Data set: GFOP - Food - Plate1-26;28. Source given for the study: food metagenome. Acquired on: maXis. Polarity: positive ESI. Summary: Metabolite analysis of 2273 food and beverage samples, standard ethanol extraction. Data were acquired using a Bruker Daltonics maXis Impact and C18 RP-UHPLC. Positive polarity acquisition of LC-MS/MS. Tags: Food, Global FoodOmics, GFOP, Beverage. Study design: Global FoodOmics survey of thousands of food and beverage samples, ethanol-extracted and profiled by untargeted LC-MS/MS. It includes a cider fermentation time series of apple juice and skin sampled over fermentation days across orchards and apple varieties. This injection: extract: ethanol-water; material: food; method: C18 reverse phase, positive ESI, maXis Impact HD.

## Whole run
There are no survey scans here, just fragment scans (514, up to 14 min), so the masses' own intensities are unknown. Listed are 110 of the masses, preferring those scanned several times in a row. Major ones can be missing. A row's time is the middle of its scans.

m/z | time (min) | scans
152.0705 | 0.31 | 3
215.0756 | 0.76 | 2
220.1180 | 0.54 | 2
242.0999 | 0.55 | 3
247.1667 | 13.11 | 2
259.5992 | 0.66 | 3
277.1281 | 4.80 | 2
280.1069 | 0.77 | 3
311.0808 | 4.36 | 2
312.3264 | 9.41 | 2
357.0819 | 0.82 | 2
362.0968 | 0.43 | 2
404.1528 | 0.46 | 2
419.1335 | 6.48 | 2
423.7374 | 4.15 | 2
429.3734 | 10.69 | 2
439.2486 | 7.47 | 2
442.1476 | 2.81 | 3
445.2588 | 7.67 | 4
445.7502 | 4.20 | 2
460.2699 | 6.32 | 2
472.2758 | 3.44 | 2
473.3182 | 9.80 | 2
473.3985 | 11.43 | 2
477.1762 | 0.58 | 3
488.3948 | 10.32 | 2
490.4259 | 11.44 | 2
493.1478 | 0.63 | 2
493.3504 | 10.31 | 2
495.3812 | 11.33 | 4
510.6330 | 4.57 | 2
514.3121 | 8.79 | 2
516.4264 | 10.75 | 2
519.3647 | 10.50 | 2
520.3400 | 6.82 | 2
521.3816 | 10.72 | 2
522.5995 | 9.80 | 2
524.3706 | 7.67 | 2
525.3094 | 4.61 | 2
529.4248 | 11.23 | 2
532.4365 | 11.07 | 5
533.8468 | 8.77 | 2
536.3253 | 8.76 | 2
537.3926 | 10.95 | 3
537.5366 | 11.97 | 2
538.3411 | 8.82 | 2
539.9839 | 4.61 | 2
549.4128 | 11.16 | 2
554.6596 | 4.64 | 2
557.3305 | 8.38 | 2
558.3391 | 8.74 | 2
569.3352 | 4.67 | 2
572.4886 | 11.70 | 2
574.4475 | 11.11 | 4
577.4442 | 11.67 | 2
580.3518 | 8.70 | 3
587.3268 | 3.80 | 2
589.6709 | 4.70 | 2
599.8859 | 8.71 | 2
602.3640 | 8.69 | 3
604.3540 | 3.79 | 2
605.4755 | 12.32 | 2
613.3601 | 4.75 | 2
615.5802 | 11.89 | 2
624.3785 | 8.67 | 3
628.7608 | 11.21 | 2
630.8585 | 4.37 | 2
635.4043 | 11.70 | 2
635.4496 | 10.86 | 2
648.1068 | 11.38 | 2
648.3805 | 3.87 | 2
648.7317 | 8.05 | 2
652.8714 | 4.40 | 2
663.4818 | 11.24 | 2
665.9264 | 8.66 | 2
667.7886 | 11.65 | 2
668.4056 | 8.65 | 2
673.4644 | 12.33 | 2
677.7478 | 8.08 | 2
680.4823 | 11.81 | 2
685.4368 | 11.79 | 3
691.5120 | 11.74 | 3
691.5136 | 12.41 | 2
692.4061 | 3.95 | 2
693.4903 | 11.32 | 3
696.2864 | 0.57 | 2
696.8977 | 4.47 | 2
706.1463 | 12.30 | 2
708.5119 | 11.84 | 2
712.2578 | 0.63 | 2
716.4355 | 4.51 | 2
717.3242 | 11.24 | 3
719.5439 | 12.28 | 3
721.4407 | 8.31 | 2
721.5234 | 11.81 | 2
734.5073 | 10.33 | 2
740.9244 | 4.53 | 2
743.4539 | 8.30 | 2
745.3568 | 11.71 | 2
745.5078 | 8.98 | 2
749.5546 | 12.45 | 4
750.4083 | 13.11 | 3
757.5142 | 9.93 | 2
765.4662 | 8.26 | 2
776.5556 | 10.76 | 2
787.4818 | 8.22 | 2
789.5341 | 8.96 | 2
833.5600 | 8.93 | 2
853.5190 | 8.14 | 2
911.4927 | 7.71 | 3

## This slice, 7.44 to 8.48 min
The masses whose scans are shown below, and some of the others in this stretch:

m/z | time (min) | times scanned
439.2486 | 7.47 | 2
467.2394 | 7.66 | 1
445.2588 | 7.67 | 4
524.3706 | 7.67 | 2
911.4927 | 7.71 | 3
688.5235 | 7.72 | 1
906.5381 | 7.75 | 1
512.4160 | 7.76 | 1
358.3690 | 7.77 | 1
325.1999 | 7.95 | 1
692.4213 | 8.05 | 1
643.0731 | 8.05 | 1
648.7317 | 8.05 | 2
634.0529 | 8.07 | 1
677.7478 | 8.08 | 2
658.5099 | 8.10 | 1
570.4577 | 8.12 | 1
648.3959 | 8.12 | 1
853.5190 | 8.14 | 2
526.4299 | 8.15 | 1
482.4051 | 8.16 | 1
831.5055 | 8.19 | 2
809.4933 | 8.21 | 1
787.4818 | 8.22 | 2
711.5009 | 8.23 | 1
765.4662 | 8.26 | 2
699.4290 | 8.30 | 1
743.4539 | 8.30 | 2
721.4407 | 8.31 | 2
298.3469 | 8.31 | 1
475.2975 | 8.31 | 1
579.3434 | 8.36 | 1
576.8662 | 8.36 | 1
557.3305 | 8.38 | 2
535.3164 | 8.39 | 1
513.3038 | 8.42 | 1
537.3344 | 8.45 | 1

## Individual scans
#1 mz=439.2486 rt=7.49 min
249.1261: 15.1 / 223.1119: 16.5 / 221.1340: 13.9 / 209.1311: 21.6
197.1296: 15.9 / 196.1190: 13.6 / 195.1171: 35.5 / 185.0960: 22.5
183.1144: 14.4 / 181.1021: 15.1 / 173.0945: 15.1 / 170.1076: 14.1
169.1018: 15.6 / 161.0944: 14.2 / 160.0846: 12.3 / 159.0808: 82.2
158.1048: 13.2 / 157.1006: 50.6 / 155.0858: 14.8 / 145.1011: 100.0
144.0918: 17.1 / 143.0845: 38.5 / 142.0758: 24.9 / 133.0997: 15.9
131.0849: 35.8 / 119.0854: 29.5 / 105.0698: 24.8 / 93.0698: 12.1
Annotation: Ion formula C27H35O5+; adduct and structure open. A better scan would help confirm this. Confidence 0.93.
Assigned peaks: 93.0698 C7H9+; 105.0698 C8H9+; 119.0854 C9H11+; 131.0849 C10H11+; 143.0845 C11H11+; 145.1011 C11H13+; 155.0858 C12H11+; 157.1006 C12H13+; 159.0808 C11H11O+; 169.1018 C13H13+; 185.0960 C13H13O+; 195.1171 C15H15+; 209.1311 C16H17+; 223.1119 C16H15O+; 249.1261 C18H17O+

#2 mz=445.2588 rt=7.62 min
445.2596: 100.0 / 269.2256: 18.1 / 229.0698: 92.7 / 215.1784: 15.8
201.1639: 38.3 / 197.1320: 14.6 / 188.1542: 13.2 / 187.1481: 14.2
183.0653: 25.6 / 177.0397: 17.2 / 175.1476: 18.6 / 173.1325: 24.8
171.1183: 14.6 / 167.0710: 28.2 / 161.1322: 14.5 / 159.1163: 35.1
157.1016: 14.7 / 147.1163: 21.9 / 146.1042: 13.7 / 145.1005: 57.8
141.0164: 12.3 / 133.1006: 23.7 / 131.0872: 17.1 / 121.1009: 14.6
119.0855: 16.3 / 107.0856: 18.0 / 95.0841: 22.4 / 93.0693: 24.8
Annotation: Best ion formula, uncertain: C26H37O6+. Confidence 0.52.
Assigned peaks: 93.0693 C7H9+; 107.0856 C8H11+; 119.0855 C9H11+; 121.1009 C9H13+; 133.1006 C10H13+; 145.1005 C11H13+; 147.1163 C11H15+; 157.1016 C12H13+; 159.1163 C12H15+; 161.1322 C12H17+; 167.0710 C9H11O3+; 173.1325 C13H17+; 175.1476 C13H19+; 177.0397 C6H9O6+; 183.0653 C9H11O4+; 187.1481 C14H19+; 197.1320 C15H17+; 201.1639 C15H21+; 215.1784 C16H23+; 229.0698 C10H13O6+; 269.2256 C20H29+; 445.2596 precursor

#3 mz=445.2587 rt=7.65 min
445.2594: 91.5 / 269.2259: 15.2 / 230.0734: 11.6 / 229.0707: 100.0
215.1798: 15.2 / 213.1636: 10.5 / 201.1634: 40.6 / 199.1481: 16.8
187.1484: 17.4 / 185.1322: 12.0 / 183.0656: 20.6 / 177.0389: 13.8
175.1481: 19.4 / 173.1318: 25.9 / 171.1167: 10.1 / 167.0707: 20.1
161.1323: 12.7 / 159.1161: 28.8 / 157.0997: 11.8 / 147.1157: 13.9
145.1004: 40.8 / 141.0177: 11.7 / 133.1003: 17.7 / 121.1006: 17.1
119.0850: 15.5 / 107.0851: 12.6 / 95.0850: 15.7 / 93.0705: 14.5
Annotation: Best ion formula, uncertain: C26H37O6+. Confidence 0.52.
Assigned peaks: 93.0705 C7H9+; 95.0850 C7H11+; 107.0851 C8H11+; 119.0850 C9H11+; 121.1006 C9H13+; 133.1003 C10H13+; 141.0177 C6H5O4+; 145.1004 C11H13+; 147.1157 C11H15+; 159.1161 C12H15+; 161.1323 C12H17+; 167.0707 C9H11O3+; 171.1167 C13H15+; 173.1318 C13H17+; 175.1481 C13H19+; 177.0389 C6H9O6+; 183.0656 C9H11O4+; 185.1322 C14H17+; 187.1484 C14H19+; 199.1481 C15H19+; 201.1634 C15H21+; 213.1636 C16H21+; 215.1798 C16H23+; 229.0707 C10H13O6+; 269.2259 C20H29+; 445.2594 precursor

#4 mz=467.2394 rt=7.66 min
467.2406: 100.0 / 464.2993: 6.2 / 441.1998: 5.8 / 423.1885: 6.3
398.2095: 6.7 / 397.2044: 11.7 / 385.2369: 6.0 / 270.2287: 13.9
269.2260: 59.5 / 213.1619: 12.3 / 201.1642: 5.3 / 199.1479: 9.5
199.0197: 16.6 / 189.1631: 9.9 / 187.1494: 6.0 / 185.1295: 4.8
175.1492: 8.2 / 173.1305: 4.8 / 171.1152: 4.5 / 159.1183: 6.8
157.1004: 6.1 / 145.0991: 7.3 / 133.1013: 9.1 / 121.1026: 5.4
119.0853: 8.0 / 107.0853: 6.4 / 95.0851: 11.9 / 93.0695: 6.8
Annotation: Small ions: 157.1004 C12H13+, 133.1013 C10H13+, 119.0853 C9H11+, 107.0853 C8H11+, 95.0851 C7H11+, 93.0695 C7H9+. No formula scored well. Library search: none.

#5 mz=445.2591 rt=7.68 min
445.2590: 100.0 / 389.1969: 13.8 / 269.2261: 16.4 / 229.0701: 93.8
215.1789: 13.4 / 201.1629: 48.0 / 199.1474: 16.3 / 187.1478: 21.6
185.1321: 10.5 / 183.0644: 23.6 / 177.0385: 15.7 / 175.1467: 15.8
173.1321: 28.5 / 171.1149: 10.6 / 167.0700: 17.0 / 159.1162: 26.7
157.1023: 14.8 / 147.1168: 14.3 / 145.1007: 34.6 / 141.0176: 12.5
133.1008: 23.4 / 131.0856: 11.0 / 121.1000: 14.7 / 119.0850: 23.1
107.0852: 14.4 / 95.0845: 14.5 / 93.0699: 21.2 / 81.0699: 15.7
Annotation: Best ion formula, uncertain: C26H37O6+. Confidence 0.52.
Assigned peaks: 81.0699 C6H9+; 93.0699 C7H9+; 95.0845 C7H11+; 107.0852 C8H11+; 119.0850 C9H11+; 121.1000 C9H13+; 131.0856 C10H11+; 133.1008 C10H13+; 141.0176 C6H5O4+; 145.1007 C11H13+; 147.1168 C11H15+; 159.1162 C12H15+; 167.0700 C9H11O3+; 173.1321 C13H17+; 177.0385 C6H9O6+; 183.0644 C9H11O4+; 185.1321 C14H17+; 187.1478 C14H19+; 199.1474 C15H19+; 201.1629 C15H21+; 215.1789 C16H23+; 229.0701 C10H13O6+; 269.2261 C20H29+; 445.2590 precursor

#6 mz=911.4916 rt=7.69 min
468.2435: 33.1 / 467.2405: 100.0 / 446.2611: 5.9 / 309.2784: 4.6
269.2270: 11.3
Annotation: Best ion formula, uncertain: C52H72NaO12+. Confidence 0.70.
Assigned peaks: 269.2270 C20H29+; 309.2784 C20H37O2+

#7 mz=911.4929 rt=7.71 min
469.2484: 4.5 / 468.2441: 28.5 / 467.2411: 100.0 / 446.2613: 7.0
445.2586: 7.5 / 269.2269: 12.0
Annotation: Best ion formula, uncertain: C52H72NaO12+. Confidence 0.70.
Assigned peaks: 269.2269 C20H29+; 445.2586 C26H37O6+

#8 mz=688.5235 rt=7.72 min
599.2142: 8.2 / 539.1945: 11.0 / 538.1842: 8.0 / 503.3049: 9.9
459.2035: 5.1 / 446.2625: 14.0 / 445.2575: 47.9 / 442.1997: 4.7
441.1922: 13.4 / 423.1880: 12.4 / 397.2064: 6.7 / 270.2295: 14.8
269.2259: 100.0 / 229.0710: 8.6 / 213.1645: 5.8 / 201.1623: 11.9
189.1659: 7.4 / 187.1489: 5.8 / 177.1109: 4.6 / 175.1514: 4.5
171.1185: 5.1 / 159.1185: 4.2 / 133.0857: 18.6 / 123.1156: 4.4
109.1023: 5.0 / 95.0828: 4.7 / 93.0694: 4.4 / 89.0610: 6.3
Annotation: Best ion formula, uncertain: C34H74NO12+. A better scan would help confirm this.

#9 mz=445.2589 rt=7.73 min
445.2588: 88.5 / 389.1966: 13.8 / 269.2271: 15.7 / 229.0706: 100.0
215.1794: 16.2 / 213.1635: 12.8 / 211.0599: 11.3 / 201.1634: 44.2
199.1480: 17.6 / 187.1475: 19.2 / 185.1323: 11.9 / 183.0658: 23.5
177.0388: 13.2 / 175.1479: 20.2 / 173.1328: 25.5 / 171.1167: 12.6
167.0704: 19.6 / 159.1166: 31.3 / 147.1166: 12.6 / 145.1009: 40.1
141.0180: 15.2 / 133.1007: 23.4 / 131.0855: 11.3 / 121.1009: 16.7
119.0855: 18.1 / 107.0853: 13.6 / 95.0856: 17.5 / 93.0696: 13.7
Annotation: Best ion formula, uncertain: C26H37O6+. Confidence 0.52.
Assigned peaks: 93.0696 C7H9+; 95.0856 C7H11+; 107.0853 C8H11+; 119.0855 C9H11+; 121.1009 C9H13+; 131.0855 C10H11+; 133.1007 C10H13+; 141.0180 C6H5O4+; 145.1009 C11H13+; 147.1166 C11H15+; 159.1166 C12H15+; 167.0704 C9H11O3+; 171.1167 C13H15+; 173.1328 C13H17+; 175.1479 C13H19+; 177.0388 C6H9O6+; 183.0658 C9H11O4+; 185.1323 C14H17+; 187.1475 C14H19+; 199.1480 C15H19+; 201.1634 C15H21+; 211.0599 C10H11O5+; 213.1635 C16H21+; 215.1794 C16H23+; 229.0706 C10H13O6+; 389.1966 C22H29O6+ loss of C4H8; 445.2588 precursor

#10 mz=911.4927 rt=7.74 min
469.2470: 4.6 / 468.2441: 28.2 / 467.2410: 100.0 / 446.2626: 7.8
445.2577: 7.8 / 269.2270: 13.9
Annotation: Best ion formula, uncertain: C52H72NaO12+. Confidence 0.70.
Assigned peaks: 269.2270 C20H29+; 445.2577 C26H37O6+

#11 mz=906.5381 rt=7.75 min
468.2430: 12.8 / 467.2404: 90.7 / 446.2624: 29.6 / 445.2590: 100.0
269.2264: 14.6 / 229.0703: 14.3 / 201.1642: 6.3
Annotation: Best ion formula, uncertain: C52H76NO12+. This ion alone may not settle the call. Confidence 0.69.
Assigned peaks: 201.1642 C15H21+; 229.0703 C10H13O6+; 269.2264 C20H29+; 445.2590 C26H37O6+; 467.2404 C28H35O6+

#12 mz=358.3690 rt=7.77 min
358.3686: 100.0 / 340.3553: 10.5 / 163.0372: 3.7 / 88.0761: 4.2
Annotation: Ion formula C22H48NO2+; adduct and structure open.

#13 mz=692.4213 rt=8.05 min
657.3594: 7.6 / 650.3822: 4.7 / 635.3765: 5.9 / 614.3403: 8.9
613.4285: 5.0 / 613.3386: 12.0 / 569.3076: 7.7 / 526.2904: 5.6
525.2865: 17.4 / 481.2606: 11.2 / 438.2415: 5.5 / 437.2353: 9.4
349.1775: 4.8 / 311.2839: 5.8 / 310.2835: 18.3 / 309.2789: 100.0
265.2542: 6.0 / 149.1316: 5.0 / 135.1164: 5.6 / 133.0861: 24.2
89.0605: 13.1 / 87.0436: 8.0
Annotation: Small ions: 135.1164 C10H15+, 133.0861 C6H13O3+, 87.0436 C4H7O2+. Commonly read as 133.0861 (polyethylene glycol unit), though other structures fit. No formula scored well. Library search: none.

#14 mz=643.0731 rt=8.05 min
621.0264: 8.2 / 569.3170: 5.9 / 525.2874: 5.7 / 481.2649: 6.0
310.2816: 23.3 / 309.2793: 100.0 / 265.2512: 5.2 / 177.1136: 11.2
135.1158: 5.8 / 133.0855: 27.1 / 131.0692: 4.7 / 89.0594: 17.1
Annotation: Small ions: 133.0855 C6H13O3+, 89.0594 C4H9O2+. Commonly read as 133.0855 (polyethylene glycol unit), 89.0594 (polyethylene glycol unit), though other structures fit. No formula scored well. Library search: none.

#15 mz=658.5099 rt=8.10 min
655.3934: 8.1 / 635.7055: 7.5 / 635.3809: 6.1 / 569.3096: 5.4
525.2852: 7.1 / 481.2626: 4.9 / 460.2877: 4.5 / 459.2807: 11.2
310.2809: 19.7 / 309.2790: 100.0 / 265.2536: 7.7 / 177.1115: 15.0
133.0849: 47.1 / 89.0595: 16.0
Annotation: Likely formula C33H68O11 ([M+NH4]+, ion C33H72NO11+). A better scan would help confirm this. Confidence 0.85.
Chance of each structure for C33H68O11 [M+NH4]+: CCCCCCCCCCCC(C)OCCOCCOCCOCCOCCOCCOCCOCCOCCOCCO (0.11); C13-Alcohol-10-ethoxylate, CCCCCCCCCCCCCOCCOCCOCCOCCOCCOCCOCCOCCOCCOCCO (0.09); none of these (0.80)
Assigned peaks: 89.0595 C4H9O2+; 133.0849 C6H13O3+; 177.1115 C8H17O4+; 309.2790 C20H37O2+; 459.2807 C20H43O11+

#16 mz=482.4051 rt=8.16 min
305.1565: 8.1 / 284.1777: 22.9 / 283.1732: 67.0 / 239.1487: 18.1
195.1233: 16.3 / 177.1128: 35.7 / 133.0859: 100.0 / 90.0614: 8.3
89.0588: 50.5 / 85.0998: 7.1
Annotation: Likely formula C25H52O7 ([M+NH4]+, ion C25H56NO7+). A better scan would help confirm this. Confidence 0.84.
Chance of each structure for C25H52O7 [M+NH4]+: CCCCCCCCCCCCCOCCOCCOCCOCCOCCOCCO (0.22); CCCCCCCCCCCC(C)OCCOCCOCCOCCOCCOCCO (in silico) (0.06); none of these (0.72)
Assigned peaks: 195.1233 C8H19O5+; 239.1487 C10H23O6+

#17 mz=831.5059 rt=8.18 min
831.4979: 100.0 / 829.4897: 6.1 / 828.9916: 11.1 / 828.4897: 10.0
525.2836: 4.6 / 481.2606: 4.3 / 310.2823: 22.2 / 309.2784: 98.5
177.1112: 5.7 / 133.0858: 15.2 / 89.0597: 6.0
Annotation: Small ions: 133.0858 C6H13O3+, 89.0597 C4H9O2+. Commonly read as 133.0858 (polyethylene glycol unit), though other structures fit. No formula scored well. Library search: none.

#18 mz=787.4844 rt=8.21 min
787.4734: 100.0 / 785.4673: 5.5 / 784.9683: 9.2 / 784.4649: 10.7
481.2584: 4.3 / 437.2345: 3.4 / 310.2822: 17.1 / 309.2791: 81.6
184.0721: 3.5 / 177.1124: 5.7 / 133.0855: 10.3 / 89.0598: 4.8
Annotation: Small ions: 133.0855 C6H13O3+, 89.0598 C4H9O2+. No formula scored well. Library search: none.

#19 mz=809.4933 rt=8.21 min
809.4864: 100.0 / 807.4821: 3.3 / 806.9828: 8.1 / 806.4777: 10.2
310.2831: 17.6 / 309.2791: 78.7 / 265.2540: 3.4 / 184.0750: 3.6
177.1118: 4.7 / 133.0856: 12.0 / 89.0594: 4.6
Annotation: Small ions: 133.0856 C6H13O3+, 89.0594 C4H9O2+. Commonly read as 133.0856 (polyethylene glycol unit), though other structures fit. No formula scored well. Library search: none.

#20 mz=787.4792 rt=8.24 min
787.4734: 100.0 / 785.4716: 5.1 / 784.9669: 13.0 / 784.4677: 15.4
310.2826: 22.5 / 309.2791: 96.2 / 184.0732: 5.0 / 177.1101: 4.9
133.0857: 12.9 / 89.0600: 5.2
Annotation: Small ions: 133.0857 C6H13O3+, 89.0600 C4H9O2+. No formula scored well. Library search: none.

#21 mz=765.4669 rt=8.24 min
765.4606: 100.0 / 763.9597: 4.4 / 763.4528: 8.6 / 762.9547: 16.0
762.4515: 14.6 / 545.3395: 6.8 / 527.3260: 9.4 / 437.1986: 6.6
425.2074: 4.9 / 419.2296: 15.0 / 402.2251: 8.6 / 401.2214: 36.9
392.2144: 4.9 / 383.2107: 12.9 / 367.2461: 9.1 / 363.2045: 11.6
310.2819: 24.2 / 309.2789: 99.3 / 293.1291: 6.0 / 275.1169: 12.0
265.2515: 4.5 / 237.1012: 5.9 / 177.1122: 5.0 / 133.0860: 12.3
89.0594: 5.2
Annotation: Small ions: 133.0860 C6H13O3+, 89.0594 C4H9O2+. No formula scored well. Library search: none.

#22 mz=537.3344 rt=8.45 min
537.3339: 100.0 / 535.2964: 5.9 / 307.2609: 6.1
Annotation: Best ion formula, uncertain: C32H50KO4+. This ion alone may not settle the call.

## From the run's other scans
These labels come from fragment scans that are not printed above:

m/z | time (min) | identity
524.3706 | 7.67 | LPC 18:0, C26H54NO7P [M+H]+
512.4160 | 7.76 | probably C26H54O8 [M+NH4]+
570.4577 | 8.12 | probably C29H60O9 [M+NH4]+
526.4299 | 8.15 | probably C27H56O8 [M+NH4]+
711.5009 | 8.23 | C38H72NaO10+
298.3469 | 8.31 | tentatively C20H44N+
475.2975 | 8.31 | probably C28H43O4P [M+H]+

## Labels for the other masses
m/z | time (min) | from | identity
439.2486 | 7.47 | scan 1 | probably C27H35O5+
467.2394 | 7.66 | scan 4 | unknown
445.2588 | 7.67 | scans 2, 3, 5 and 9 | tentatively C26H37O6+
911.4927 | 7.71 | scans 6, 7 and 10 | tentatively C52H72NaO12+
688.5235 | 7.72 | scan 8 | tentatively C34H74NO12+
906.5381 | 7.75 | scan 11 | tentatively C52H76NO12+
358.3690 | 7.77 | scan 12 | probably C22H48NO2+
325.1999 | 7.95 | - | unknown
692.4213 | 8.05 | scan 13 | unknown
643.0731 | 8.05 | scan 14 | unknown
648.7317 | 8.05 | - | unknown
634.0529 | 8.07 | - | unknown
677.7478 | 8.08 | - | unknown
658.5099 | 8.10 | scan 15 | probably C33H68O11 [M+NH4]+
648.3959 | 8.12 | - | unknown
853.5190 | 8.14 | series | probably a PEG-type polymer or detergent, in a series with steps of C2H4O
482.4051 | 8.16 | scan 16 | probably C25H52O7 [M+NH4]+
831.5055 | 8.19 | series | probably a PEG-type polymer or detergent, in a series with steps of C2H4O
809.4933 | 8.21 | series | probably a PEG-type polymer or detergent, in a series with steps of C2H4O
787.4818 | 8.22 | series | probably a PEG-type polymer or detergent, in a series with steps of C2H4O
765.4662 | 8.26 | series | probably a PEG-type polymer or detergent, in a series with steps of C2H4O
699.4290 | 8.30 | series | probably a PEG-type polymer or detergent, in a series with steps of C2H4O
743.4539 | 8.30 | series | probably a PEG-type polymer or detergent, in a series with steps of C2H4O
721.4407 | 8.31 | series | probably a PEG-type polymer or detergent, in a series with steps of C2H4O
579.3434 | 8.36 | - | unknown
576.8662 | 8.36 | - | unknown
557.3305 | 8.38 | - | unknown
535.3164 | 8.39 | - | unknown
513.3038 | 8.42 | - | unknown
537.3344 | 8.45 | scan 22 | tentatively C32H50KO4+